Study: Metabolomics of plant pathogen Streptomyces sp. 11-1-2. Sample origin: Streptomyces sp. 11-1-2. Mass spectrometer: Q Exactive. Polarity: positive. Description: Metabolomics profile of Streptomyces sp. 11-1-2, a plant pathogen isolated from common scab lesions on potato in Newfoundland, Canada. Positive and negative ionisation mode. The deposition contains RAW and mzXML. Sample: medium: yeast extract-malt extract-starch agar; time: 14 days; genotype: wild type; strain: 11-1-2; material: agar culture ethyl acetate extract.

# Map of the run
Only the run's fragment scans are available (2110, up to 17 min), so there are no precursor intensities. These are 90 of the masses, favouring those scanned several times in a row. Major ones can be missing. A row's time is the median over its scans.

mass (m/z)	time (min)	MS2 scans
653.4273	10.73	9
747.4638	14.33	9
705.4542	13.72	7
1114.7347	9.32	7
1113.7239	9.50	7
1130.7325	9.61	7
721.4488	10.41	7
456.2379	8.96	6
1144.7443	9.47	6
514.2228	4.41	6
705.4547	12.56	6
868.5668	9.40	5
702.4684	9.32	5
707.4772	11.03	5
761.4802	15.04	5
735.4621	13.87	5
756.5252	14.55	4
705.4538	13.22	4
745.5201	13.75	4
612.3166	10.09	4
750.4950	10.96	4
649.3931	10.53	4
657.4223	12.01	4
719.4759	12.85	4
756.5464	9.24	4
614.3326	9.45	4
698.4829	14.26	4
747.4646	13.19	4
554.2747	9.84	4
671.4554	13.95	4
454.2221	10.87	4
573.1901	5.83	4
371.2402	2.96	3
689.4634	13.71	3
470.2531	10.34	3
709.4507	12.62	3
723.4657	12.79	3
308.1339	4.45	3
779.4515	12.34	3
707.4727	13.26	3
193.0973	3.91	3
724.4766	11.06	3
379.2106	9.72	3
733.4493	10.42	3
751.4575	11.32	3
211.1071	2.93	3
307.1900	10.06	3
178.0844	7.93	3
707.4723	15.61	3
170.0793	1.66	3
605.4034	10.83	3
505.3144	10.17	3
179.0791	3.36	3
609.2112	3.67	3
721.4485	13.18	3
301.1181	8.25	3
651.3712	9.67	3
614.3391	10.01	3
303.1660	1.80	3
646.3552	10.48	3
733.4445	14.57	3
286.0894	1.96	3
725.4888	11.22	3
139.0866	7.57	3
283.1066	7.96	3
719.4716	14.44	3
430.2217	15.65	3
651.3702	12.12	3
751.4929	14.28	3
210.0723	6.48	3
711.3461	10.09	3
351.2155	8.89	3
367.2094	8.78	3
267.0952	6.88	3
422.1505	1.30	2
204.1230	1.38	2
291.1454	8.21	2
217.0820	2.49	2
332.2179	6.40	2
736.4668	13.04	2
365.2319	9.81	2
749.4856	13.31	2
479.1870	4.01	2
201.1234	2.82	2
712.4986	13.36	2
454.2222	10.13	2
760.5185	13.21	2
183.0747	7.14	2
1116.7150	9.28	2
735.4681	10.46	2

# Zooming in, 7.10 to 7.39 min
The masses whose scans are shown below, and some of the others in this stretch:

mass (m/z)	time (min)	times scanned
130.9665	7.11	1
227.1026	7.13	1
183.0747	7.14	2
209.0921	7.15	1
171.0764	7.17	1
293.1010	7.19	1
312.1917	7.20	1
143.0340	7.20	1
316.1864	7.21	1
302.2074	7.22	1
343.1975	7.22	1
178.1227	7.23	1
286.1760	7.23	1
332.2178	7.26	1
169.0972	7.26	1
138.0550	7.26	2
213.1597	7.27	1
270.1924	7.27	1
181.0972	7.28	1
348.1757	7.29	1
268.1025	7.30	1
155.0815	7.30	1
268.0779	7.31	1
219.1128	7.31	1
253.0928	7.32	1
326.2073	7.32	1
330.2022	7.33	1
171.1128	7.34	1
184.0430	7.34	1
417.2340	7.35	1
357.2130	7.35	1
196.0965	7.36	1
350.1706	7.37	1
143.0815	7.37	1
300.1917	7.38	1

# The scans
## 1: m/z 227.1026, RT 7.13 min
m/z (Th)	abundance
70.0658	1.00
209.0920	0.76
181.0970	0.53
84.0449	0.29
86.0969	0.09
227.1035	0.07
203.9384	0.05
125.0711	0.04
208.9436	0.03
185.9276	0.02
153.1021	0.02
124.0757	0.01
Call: [M+H]+ of C10H14N2O4; a weak lead is Cyclo(Pro-Glu), O=C(O)CCC1NC(=O)C2CCCN2C1=O or something close to it. (p = 0.63). Likely class: Carboxylic acids and derivatives.
Annotated peaks:
  m/z 227.1035 C10H15N2O4+ (precursor)
  m/z 209.0920 C10H13N2O3+ (H2O lost)
  m/z 181.0970 C9H13N2O2+ (CH2O2 lost)
  m/z 86.0969 C5H12N+
  m/z 84.0449 C4H6NO+
  m/z 70.0658 C4H8N+

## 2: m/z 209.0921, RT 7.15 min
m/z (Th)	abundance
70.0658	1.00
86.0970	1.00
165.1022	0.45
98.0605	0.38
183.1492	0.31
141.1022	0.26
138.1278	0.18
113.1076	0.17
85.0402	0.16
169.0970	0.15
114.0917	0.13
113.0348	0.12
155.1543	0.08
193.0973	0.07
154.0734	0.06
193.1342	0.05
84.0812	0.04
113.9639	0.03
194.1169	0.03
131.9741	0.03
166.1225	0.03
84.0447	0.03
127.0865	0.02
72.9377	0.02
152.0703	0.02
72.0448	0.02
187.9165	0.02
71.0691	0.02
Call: Tentative composition C10H13N2O3+. (p = 0.65).
Annotated peaks:
  m/z 165.1022 C9H13N2O+ (CO2 lost)
  m/z 113.0348 C4H5N2O2+ (C6H8O lost)
  m/z 98.0605 C5H8NO+
  m/z 85.0402 C3H5N2O+
  m/z 84.0812 C5H10N+
  m/z 70.0658 C4H8N+
Ranked candidates:
  1,7-diazatricyclo[7.3.0.03,7]dodecane-2,6,8-trione, O=C1C2CCC(=O)N2C(=O)C2CCCN12 as [M+H]+ 0.33
  Cyclo(Pro-Glu), O=C(O)CCC1NC(=O)C2CCCN2C1=O as [M+H-H2O]+ 0.07
  other 0.60

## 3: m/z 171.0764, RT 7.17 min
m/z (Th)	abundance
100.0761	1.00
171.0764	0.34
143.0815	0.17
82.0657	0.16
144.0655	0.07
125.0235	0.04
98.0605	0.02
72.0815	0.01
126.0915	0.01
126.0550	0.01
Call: Ion C7H11N2O3+, likely [M+H]+ of C7H10N2O3; structure open. (p = 0.86).
Annotated peaks:
  m/z 171.0764 C7H11N2O3+ (precursor)
  m/z 144.0655 C6H10NO3+ (HCN lost)
  m/z 143.0815 C6H11N2O2+ (CO lost)
  m/z 125.0235 C6H5O3+ (CH6N2 lost)
  m/z 100.0761 C5H10NO+ (C2HNO2 lost)
  m/z 82.0657 C5H8N+ (C2H3NO3 lost)
Ranked candidates for C7H10N2O3 [M+H]+:
  O=C1NC(=O)N2CCC(O)CC12 0.10
  other 0.90

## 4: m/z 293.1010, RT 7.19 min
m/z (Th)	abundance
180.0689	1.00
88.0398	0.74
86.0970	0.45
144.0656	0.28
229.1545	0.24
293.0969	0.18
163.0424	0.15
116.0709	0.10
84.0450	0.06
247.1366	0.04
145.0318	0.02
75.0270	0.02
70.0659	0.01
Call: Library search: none. Candidate ion formulas, none certain: C9H18N4O5P+, score 0.13. Small ions: 144.0656 C6H10NO3+, 116.0709 C5H10NO2+, 88.0398 C3H6NO2+, 86.0970 C5H12N+.

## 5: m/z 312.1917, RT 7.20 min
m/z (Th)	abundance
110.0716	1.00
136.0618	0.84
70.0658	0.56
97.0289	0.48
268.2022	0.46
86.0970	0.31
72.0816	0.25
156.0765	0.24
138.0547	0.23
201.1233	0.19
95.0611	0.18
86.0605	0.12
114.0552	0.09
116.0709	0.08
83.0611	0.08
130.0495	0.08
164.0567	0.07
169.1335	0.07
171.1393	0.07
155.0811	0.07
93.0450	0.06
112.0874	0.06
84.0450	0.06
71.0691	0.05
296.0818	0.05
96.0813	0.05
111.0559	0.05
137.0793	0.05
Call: [M+H]+ of C15H25N3O4; a weak lead is Pro-Val-Pro, CC(C)C(NC(=O)C1CCCN1)C(=O)N1CCCC1C(=O)O or something close to it. (p = 0.59). Likely class: Carboxylic acids and derivatives. A better scan would help confirm this.
Annotated peaks:
  m/z 268.2022 C14H26N3O2+ (CO2 lost)
  m/z 201.1233 C9H17N2O3+
  m/z 169.1335 C9H17N2O+
  m/z 156.0765 C6H10N3O2+
  m/z 155.0811 C7H11N2O2+
  m/z 138.0547 C7H8NO2+
  m/z 130.0495 C5H8NO3+
  m/z 116.0709 C5H10NO2+
  m/z 114.0552 C5H8NO2+
  m/z 112.0874 C5H10N3+
  m/z 111.0559 C5H7N2O+
  m/z 110.0716 C5H8N3+
  m/z 97.0289 C5H5O2+
  m/z 96.0813 C6H10N+
  m/z 95.0611 C5H7N2+
  m/z 93.0450 C5H5N2+
  m/z 86.0970 C5H12N+
  m/z 86.0605 C4H8NO+
  m/z 84.0450 C4H6NO+
  m/z 83.0611 C4H7N2+
  m/z 72.0816 C4H10N+
  m/z 70.0658 C4H8N+

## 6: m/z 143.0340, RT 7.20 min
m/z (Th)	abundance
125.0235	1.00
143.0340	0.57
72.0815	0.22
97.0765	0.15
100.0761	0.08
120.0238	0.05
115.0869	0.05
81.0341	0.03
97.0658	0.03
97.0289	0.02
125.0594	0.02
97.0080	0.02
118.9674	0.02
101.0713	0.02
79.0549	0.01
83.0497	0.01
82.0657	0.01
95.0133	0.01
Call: Ion C6H7O4+, likely [M+H]+ of C6H6O4; structure open. (p = 0.93).
Annotated peaks:
  m/z 143.0340 C6H7O4+ (precursor)
  m/z 125.0235 C6H5O3+ (H2O lost)

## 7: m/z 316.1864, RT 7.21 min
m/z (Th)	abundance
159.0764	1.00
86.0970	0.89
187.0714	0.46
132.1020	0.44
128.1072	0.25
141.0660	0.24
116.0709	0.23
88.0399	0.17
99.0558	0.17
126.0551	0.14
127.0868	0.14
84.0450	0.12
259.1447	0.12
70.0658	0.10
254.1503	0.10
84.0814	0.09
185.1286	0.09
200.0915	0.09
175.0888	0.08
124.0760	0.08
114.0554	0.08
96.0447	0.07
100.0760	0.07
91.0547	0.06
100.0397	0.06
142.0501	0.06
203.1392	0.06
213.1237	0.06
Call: Ion C14H26N3O5+, likely [M+H]+ of C14H25N3O5; structure open. (p = 0.75).
Annotated peaks:
  m/z 254.1503 C12H20N3O3+ (C2H6O2 lost)
  m/z 213.1237 C10H17N2O3+
  m/z 203.1392 C9H19N2O3+
  m/z 200.0915 C9H14NO4+
  m/z 187.0714 C7H11N2O4+
  m/z 185.1286 C9H17N2O2+
  m/z 159.0764 C6H11N2O3+
  m/z 142.0501 C6H8NO3+
  m/z 141.0660 C6H9N2O2+
  m/z 132.1020 C6H14NO2+
  m/z 128.1072 C7H14NO+
  m/z 127.0868 C6H11N2O+
  m/z 126.0551 C6H8NO2+
  m/z 124.0760 C7H10NO+
  m/z 116.0709 C5H10NO2+
  m/z 114.0554 C5H8NO2+
  m/z 100.0760 C5H10NO+
  m/z 100.0397 C4H6NO2+
  m/z 99.0558 C4H7N2O+
  m/z 96.0447 C5H6NO+
  m/z 91.0547 C7H7+
  m/z 88.0399 C3H6NO2+
  m/z 86.0970 C5H12N+
  m/z 84.0814 C5H10N+
  m/z 84.0450 C4H6NO+
  m/z 70.0658 C4H8N+

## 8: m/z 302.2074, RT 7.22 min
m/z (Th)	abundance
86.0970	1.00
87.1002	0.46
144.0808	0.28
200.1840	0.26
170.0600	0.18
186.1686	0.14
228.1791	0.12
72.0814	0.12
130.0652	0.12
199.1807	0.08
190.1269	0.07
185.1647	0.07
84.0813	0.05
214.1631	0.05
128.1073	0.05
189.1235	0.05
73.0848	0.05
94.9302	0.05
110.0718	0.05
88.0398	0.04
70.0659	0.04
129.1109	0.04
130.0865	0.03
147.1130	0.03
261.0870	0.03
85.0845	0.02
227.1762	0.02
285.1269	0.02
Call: Ion C14H28N3O4+, likely [M+H]+ of C14H27N3O4; structure open. (p = 0.95).
Annotated peaks:
  m/z 199.1807 C11H23N2O+
  m/z 189.1235 C8H17N2O3+
  m/z 185.1647 C10H21N2O+
  m/z 144.0808 C10H10N+
  m/z 130.0652 C9H8N+
  m/z 128.1073 C7H14NO+
  m/z 110.0718 C5H8N3+
  m/z 88.0398 C3H6NO2+
  m/z 86.0970 C5H12N+
  m/z 84.0813 C5H10N+
  m/z 72.0814 C4H10N+

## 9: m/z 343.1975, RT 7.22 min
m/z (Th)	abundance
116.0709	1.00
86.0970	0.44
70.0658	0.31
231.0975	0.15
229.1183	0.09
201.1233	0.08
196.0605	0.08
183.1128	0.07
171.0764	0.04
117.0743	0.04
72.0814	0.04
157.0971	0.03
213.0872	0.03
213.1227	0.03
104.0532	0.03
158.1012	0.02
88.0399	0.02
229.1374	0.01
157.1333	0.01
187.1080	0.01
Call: [M+H]+ of C15H26N4O5; a weak lead is Leu-Asn-Pro, CC(C)CC(N)C(=O)NC(CC(N)=O)C(=O)N1CCCC1C(=O)O or something close to it. (p = 0.51).
Annotated peaks:
  m/z 231.0975 C9H15N2O5+
  m/z 229.1183 C10H17N2O4+
  m/z 201.1233 C9H17N2O3+
  m/z 196.0605 C9H10NO4+
  m/z 183.1128 C9H15N2O2+
  m/z 116.0709 C5H10NO2+
  m/z 86.0970 C5H12N+
  m/z 70.0658 C4H8N+
Ranked candidates for C15H26N4O5 [M+H]+:
  Leu-Asn-Pro, CC(C)CC(N)C(=O)NC(CC(N)=O)C(=O)N1CCCC1C(=O)O 0.11
  Ile-Asn-Pro, CCC(C)C(N)C(=O)NC(CC(N)=O)C(=O)N1CCCC1C(=O)O 0.06
  other 0.83

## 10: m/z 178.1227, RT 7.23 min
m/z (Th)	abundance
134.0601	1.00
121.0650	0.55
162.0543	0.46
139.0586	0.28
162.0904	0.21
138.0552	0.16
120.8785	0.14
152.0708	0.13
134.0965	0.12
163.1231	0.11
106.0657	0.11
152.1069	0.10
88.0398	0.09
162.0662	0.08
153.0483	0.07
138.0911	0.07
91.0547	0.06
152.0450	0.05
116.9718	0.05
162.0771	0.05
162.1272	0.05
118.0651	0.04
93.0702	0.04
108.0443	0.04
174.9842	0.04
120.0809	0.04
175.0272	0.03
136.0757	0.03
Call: Tentative composition C11H16NO+. (p = 0.65).
Annotated peaks:
  m/z 152.1069 C9H14NO+ (C2H2 lost)
  m/z 138.0911 C8H12NO+ (C3H4 lost)
  m/z 134.0965 C9H12N+ (C2H4O lost)
  m/z 134.0601 C8H8NO+ (C3H8 lost)
  m/z 121.0650 C8H9O+ (C3H7N lost)
  m/z 118.0651 C8H8N+ (C3H8O lost)
  m/z 108.0443 C6H6NO+ (C5H10 lost)
  m/z 106.0657 C7H8N+ (C4H8O lost)
  m/z 93.0702 C7H9+ (C4H7NO lost)
  m/z 91.0547 C7H7+ (C4H9NO lost)

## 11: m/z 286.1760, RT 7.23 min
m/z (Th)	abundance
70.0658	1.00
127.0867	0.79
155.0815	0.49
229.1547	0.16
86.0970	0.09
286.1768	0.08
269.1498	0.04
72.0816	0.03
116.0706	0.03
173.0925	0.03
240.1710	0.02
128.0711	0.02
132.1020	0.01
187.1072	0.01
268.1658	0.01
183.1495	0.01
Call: Ion C13H24N3O4+, likely [M+H]+ of C13H23N3O4; structure open. (p = 0.99).
Annotated peaks:
  m/z 286.1768 C13H24N3O4+ (precursor)
  m/z 229.1547 C11H21N2O3+ (C2H3NO lost)
  m/z 155.0815 C7H11N2O2+
  m/z 127.0867 C6H11N2O+
  m/z 86.0970 C5H12N+
  m/z 70.0658 C4H8N+
Ranked candidates for C13H23N3O4 [M+H]+:
  Gly-Pro-Ile, CCC(C)C(NC(=O)C1CCCN1C(=O)CN)C(=O)O 0.16
  Gly-Pro-Leu, CC(C)CC(NC(=O)C1CCCN1C(=O)CN)C(=O)O 0.10
  other 0.74

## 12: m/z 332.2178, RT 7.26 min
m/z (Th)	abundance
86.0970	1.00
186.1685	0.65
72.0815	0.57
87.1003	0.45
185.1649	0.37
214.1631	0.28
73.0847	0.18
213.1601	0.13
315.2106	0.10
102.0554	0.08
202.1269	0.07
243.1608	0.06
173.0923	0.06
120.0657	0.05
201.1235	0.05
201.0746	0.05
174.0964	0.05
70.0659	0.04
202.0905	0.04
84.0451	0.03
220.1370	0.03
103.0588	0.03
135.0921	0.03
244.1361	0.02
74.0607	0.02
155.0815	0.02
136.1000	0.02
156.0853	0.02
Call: Ion C15H30N3O5+, likely [M+H]+ of C15H29N3O5; structure open. (p = 0.97).
Annotated peaks:
  m/z 213.1601 C11H21N2O2+
  m/z 201.1235 C9H17N2O3+
  m/z 185.1649 C10H21N2O+
  m/z 173.0923 C7H13N2O3+
  m/z 120.0657 C4H10NO3+
  m/z 102.0554 C4H8NO2+
  m/z 86.0970 C5H12N+
  m/z 72.0815 C4H10N+
  m/z 70.0659 C4H8N+

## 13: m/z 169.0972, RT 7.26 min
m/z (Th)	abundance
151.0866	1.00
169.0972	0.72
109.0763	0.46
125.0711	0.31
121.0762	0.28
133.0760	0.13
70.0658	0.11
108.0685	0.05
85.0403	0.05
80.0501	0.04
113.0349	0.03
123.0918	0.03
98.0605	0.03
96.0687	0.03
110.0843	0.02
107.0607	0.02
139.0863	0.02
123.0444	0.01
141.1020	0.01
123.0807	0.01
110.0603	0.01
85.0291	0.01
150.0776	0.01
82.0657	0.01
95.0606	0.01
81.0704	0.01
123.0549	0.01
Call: Ion C8H13N2O2+, likely [M+H]+ of C8H12N2O2; structure open. (p = 0.96). Likely class: Diazines.
Annotated peaks:
  m/z 169.0972 C8H13N2O2+ (precursor)
  m/z 151.0866 C8H11N2O+ (H2O lost)
  m/z 133.0760 C8H9N2+ (2 H2O lost)
  m/z 125.0711 C6H9N2O+ (C2H4O lost)
  m/z 121.0762 C7H9N2+ (CH4O2 lost)
  m/z 109.0763 C6H9N2+ (C2H4O2 lost)
  m/z 85.0403 C3H5N2O+ (C5H8O lost)
  m/z 80.0501 C5H6N+ (C3H7NO2 lost)
  m/z 70.0658 C4H8N+ (C4H5NO2 lost)
Ranked candidates for C8H12N2O2 [M+H]+:
  2-[5-(2-hydroxyethyl)pyrazin-2-yl]ethanol, OCCc1cnc(CCO)cn1 0.12
  2-[6-(2-hydroxyethyl)pyrazin-2-yl]ethanol, OCCc1cncc(CCO)n1 0.12
  2-[3-(2-hydroxyethyl)pyrazin-2-yl]ethanol, OCCc1nccnc1CCO 0.04
  other 0.72

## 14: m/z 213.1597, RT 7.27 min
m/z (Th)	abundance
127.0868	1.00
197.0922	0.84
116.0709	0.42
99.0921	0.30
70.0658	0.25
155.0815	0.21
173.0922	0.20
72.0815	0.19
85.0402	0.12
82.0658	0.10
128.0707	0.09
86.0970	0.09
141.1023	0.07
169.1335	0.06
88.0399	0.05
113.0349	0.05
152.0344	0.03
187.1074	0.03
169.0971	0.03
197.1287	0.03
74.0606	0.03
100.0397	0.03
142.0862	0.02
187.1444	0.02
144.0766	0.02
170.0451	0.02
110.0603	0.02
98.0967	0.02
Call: Tentative composition C11H21N2O2+. (p = 0.77).
Annotated peaks:
  m/z 169.1335 C9H17N2O+ (C2H4O lost)
  m/z 155.0815 C7H11N2O2+ (C4H10 lost)
  m/z 141.1023 C7H13N2O+ (C4H8O lost)
  m/z 128.0707 C6H10NO2+ (C5H11N lost)
  m/z 127.0868 C6H11N2O+ (C5H10O lost)
  m/z 116.0709 C5H10NO2+ (C6H11N lost)
  m/z 113.0349 C4H5N2O2+
  m/z 99.0921 C5H11N2+
  m/z 88.0399 C3H6NO2+
  m/z 86.0970 C5H12N+
  m/z 85.0402 C3H5N2O+
  m/z 82.0658 C5H8N+
  m/z 72.0815 C4H10N+
  m/z 70.0658 C4H8N+

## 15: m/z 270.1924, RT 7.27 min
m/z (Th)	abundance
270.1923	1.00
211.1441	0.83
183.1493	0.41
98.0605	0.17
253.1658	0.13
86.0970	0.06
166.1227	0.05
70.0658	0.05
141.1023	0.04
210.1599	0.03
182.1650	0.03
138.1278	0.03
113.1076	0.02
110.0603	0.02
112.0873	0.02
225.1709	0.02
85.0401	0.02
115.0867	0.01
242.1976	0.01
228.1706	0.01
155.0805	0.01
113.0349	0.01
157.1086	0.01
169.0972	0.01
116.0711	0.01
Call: Ion C12H24N5O2+, likely [M+H]+ of C12H23N5O2; structure open. (p = 0.99). Likely class: Carboxylic acids and derivatives.
Annotated peaks:
  m/z 270.1923 C12H24N5O2+ (precursor)
  m/z 253.1658 C12H21N4O2+ (NH3 lost)
  m/z 211.1441 C11H19N2O2+ (CH5N3 lost)
  m/z 210.1599 C11H20N3O+ (CH4N2O lost)
  m/z 183.1493 C10H19N2O+ (C2H5N3O lost)
  m/z 166.1227 C10H16NO+
  m/z 141.1023 C7H13N2O+
  m/z 98.0605 C5H8NO+
  m/z 86.0970 C5H12N+
  m/z 70.0658 C4H8N+
Ranked candidates for C12H23N5O2 [M+H]+:
  cyclo(L-Leu-Arg), CC(C)CC1NC(=O)C(CCCNC(=N)N)NC1=O 0.44
  CCC(C)C1NC(=O)C(CCCNC(=N)N)NC1=O (in silico) 0.07
  other 0.49

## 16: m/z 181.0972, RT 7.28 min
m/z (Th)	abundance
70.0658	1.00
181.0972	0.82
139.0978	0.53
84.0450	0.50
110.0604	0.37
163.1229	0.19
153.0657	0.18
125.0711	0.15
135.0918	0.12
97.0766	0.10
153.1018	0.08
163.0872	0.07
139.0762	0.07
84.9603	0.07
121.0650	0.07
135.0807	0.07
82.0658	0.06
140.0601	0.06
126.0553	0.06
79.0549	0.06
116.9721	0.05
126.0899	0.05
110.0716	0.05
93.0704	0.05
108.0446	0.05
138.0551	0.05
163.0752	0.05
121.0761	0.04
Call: The ion is C9H13N2O2+. (p = 0.99).
Annotated peaks:
  m/z 181.0972 C9H13N2O2+ (precursor)
  m/z 163.0872 C9H11N2O+ (H2O lost)
  m/z 153.1018 C8H13N2O+ (CO lost)
  m/z 153.0657 C7H9N2O2+ (C2H4 lost)
  m/z 139.0762 C8H11O2+ (CH2N2 lost)
  m/z 138.0551 C7H8NO2+ (C2H5N lost)
  m/z 135.0918 C8H11N2+ (CH2O2 lost)
  m/z 126.0553 C6H8NO2+ (C3H5N lost)
  m/z 125.0711 C6H9N2O+ (C3H4O lost)
  m/z 121.0761 C7H9N2+ (C2H4O2 lost)
  m/z 121.0650 C8H9O+ (CH4N2O lost)
  m/z 110.0604 C6H8NO+ (C3H5NO lost)
  m/z 108.0446 C6H6NO+ (C3H7NO lost)
  m/z 97.0766 C5H9N2+ (C4H4O2 lost)
  m/z 93.0704 C7H9+ (C2H4N2O2 lost)
  m/z 84.0450 C4H6NO+ (C5H7NO lost)
  m/z 82.0658 C5H8N+ (C4H5NO2 lost)
  m/z 79.0549 C6H7+
  m/z 70.0658 C4H8N+

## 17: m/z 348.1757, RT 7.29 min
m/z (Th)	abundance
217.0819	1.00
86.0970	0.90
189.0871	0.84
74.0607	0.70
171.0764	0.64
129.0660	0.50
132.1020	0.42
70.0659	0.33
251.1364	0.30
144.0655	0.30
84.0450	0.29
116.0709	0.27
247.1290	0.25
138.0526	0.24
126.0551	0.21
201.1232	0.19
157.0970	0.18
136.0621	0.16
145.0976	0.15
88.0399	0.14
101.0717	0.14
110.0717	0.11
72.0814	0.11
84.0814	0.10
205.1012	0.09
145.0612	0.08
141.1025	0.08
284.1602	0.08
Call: [M+H]+ of C14H25N3O7; a weak lead is Thr-Asp-Ile, CCC(C)C(NC(=O)C(CC(=O)O)NC(=O)C(N)C(C)O)C(=O)O or something close to it. (p = 0.52). Likely class: Polypeptides.
Annotated peaks:
  m/z 284.1602 C13H22N3O4+ (CH2O2 + H2O lost)
  m/z 247.1290 C10H19N2O5+
  m/z 217.0819 C8H13N2O5+
  m/z 201.1232 C9H17N2O3+
  m/z 189.0871 C7H13N2O4+
  m/z 171.0764 C7H11N2O3+
  m/z 157.0970 C7H13N2O2+
  m/z 145.0976 C6H13N2O2+
  m/z 145.0612 C5H9N2O3+
  m/z 144.0655 C6H10NO3+
  m/z 141.1025 C7H13N2O+
  m/z 132.1020 C6H14NO2+
  m/z 129.0660 C5H9N2O2+
  m/z 126.0551 C6H8NO2+
  m/z 116.0709 C5H10NO2+
  m/z 110.0717 C5H8N3+
  m/z 101.0717 C4H9N2O+
  m/z 88.0399 C3H6NO2+
  m/z 86.0970 C5H12N+
  m/z 84.0814 C5H10N+
  m/z 84.0450 C4H6NO+
  m/z 74.0607 C3H8NO+
  m/z 72.0814 C4H10N+
  m/z 70.0659 C4H8N+
Ranked candidates for C14H25N3O7 [M+H]+:
  Thr-Asp-Ile, CCC(C)C(NC(=O)C(CC(=O)O)NC(=O)C(N)C(C)O)C(=O)O 0.29
  Thr-Asp-Leu, CC(C)CC(NC(=O)C(CC(=O)O)NC(=O)C(N)C(C)O)C(=O)O 0.10
  other 0.61

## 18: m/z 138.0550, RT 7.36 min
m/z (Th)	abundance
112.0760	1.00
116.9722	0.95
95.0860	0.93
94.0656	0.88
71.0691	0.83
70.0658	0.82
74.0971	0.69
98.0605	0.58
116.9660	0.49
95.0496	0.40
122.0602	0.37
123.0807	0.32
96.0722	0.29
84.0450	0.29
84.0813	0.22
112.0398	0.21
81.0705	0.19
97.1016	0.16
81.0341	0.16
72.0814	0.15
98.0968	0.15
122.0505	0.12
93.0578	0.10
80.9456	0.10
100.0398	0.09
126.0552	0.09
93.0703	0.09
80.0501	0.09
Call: The ion is C7H8NO2+. May be an in-source fragment. Some main peaks are unassigned, so the spectrum may be mixed.

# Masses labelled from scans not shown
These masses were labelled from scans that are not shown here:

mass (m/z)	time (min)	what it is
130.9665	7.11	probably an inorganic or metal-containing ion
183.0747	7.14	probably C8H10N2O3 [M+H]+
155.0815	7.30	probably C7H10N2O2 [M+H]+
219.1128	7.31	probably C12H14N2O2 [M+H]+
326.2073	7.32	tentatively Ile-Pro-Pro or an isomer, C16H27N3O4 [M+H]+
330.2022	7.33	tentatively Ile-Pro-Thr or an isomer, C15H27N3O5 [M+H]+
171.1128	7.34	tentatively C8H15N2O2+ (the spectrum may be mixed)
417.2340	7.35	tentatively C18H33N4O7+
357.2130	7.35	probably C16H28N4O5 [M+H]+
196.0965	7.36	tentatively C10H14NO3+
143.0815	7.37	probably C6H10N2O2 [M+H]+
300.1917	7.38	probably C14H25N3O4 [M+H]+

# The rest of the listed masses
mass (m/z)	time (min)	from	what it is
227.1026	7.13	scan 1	tentatively Cyclo(Pro-Glu) or an isomer, C10H14N2O4 [M+H]+
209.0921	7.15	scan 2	tentatively C10H13N2O3+
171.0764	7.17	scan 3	probably C7H10N2O3 [M+H]+
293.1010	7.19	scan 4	unassigned
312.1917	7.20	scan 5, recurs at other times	tentatively Pro-Val-Pro or an isomer, C15H25N3O4 [M+H]+ (perhaps background, or a peak's tail)
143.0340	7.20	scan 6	probably C6H6O4 [M+H]+
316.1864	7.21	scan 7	probably C14H25N3O5 [M+H]+
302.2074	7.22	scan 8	probably C14H27N3O4 [M+H]+
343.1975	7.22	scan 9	tentatively Leu-Asn-Pro or an isomer, C15H26N4O5 [M+H]+
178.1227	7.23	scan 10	tentatively C11H16NO+
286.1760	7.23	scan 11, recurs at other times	probably C13H23N3O4 [M+H]+ (perhaps background, or a peak's tail)
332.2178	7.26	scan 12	probably C15H29N3O5 [M+H]+
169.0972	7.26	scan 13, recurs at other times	probably C8H12N2O2 [M+H]+ (perhaps background, or a peak's tail)
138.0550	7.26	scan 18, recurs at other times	probably C7H8NO2+ (the spectrum may be mixed) (perhaps background, or a peak's tail)
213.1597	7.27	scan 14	tentatively C11H21N2O2+
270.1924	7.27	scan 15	probably C12H23N5O2 [M+H]+
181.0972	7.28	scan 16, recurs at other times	C9H13N2O2+ (perhaps background, or a peak's tail)
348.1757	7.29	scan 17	tentatively Thr-Asp-Ile or an isomer, C14H25N3O7 [M+H]+
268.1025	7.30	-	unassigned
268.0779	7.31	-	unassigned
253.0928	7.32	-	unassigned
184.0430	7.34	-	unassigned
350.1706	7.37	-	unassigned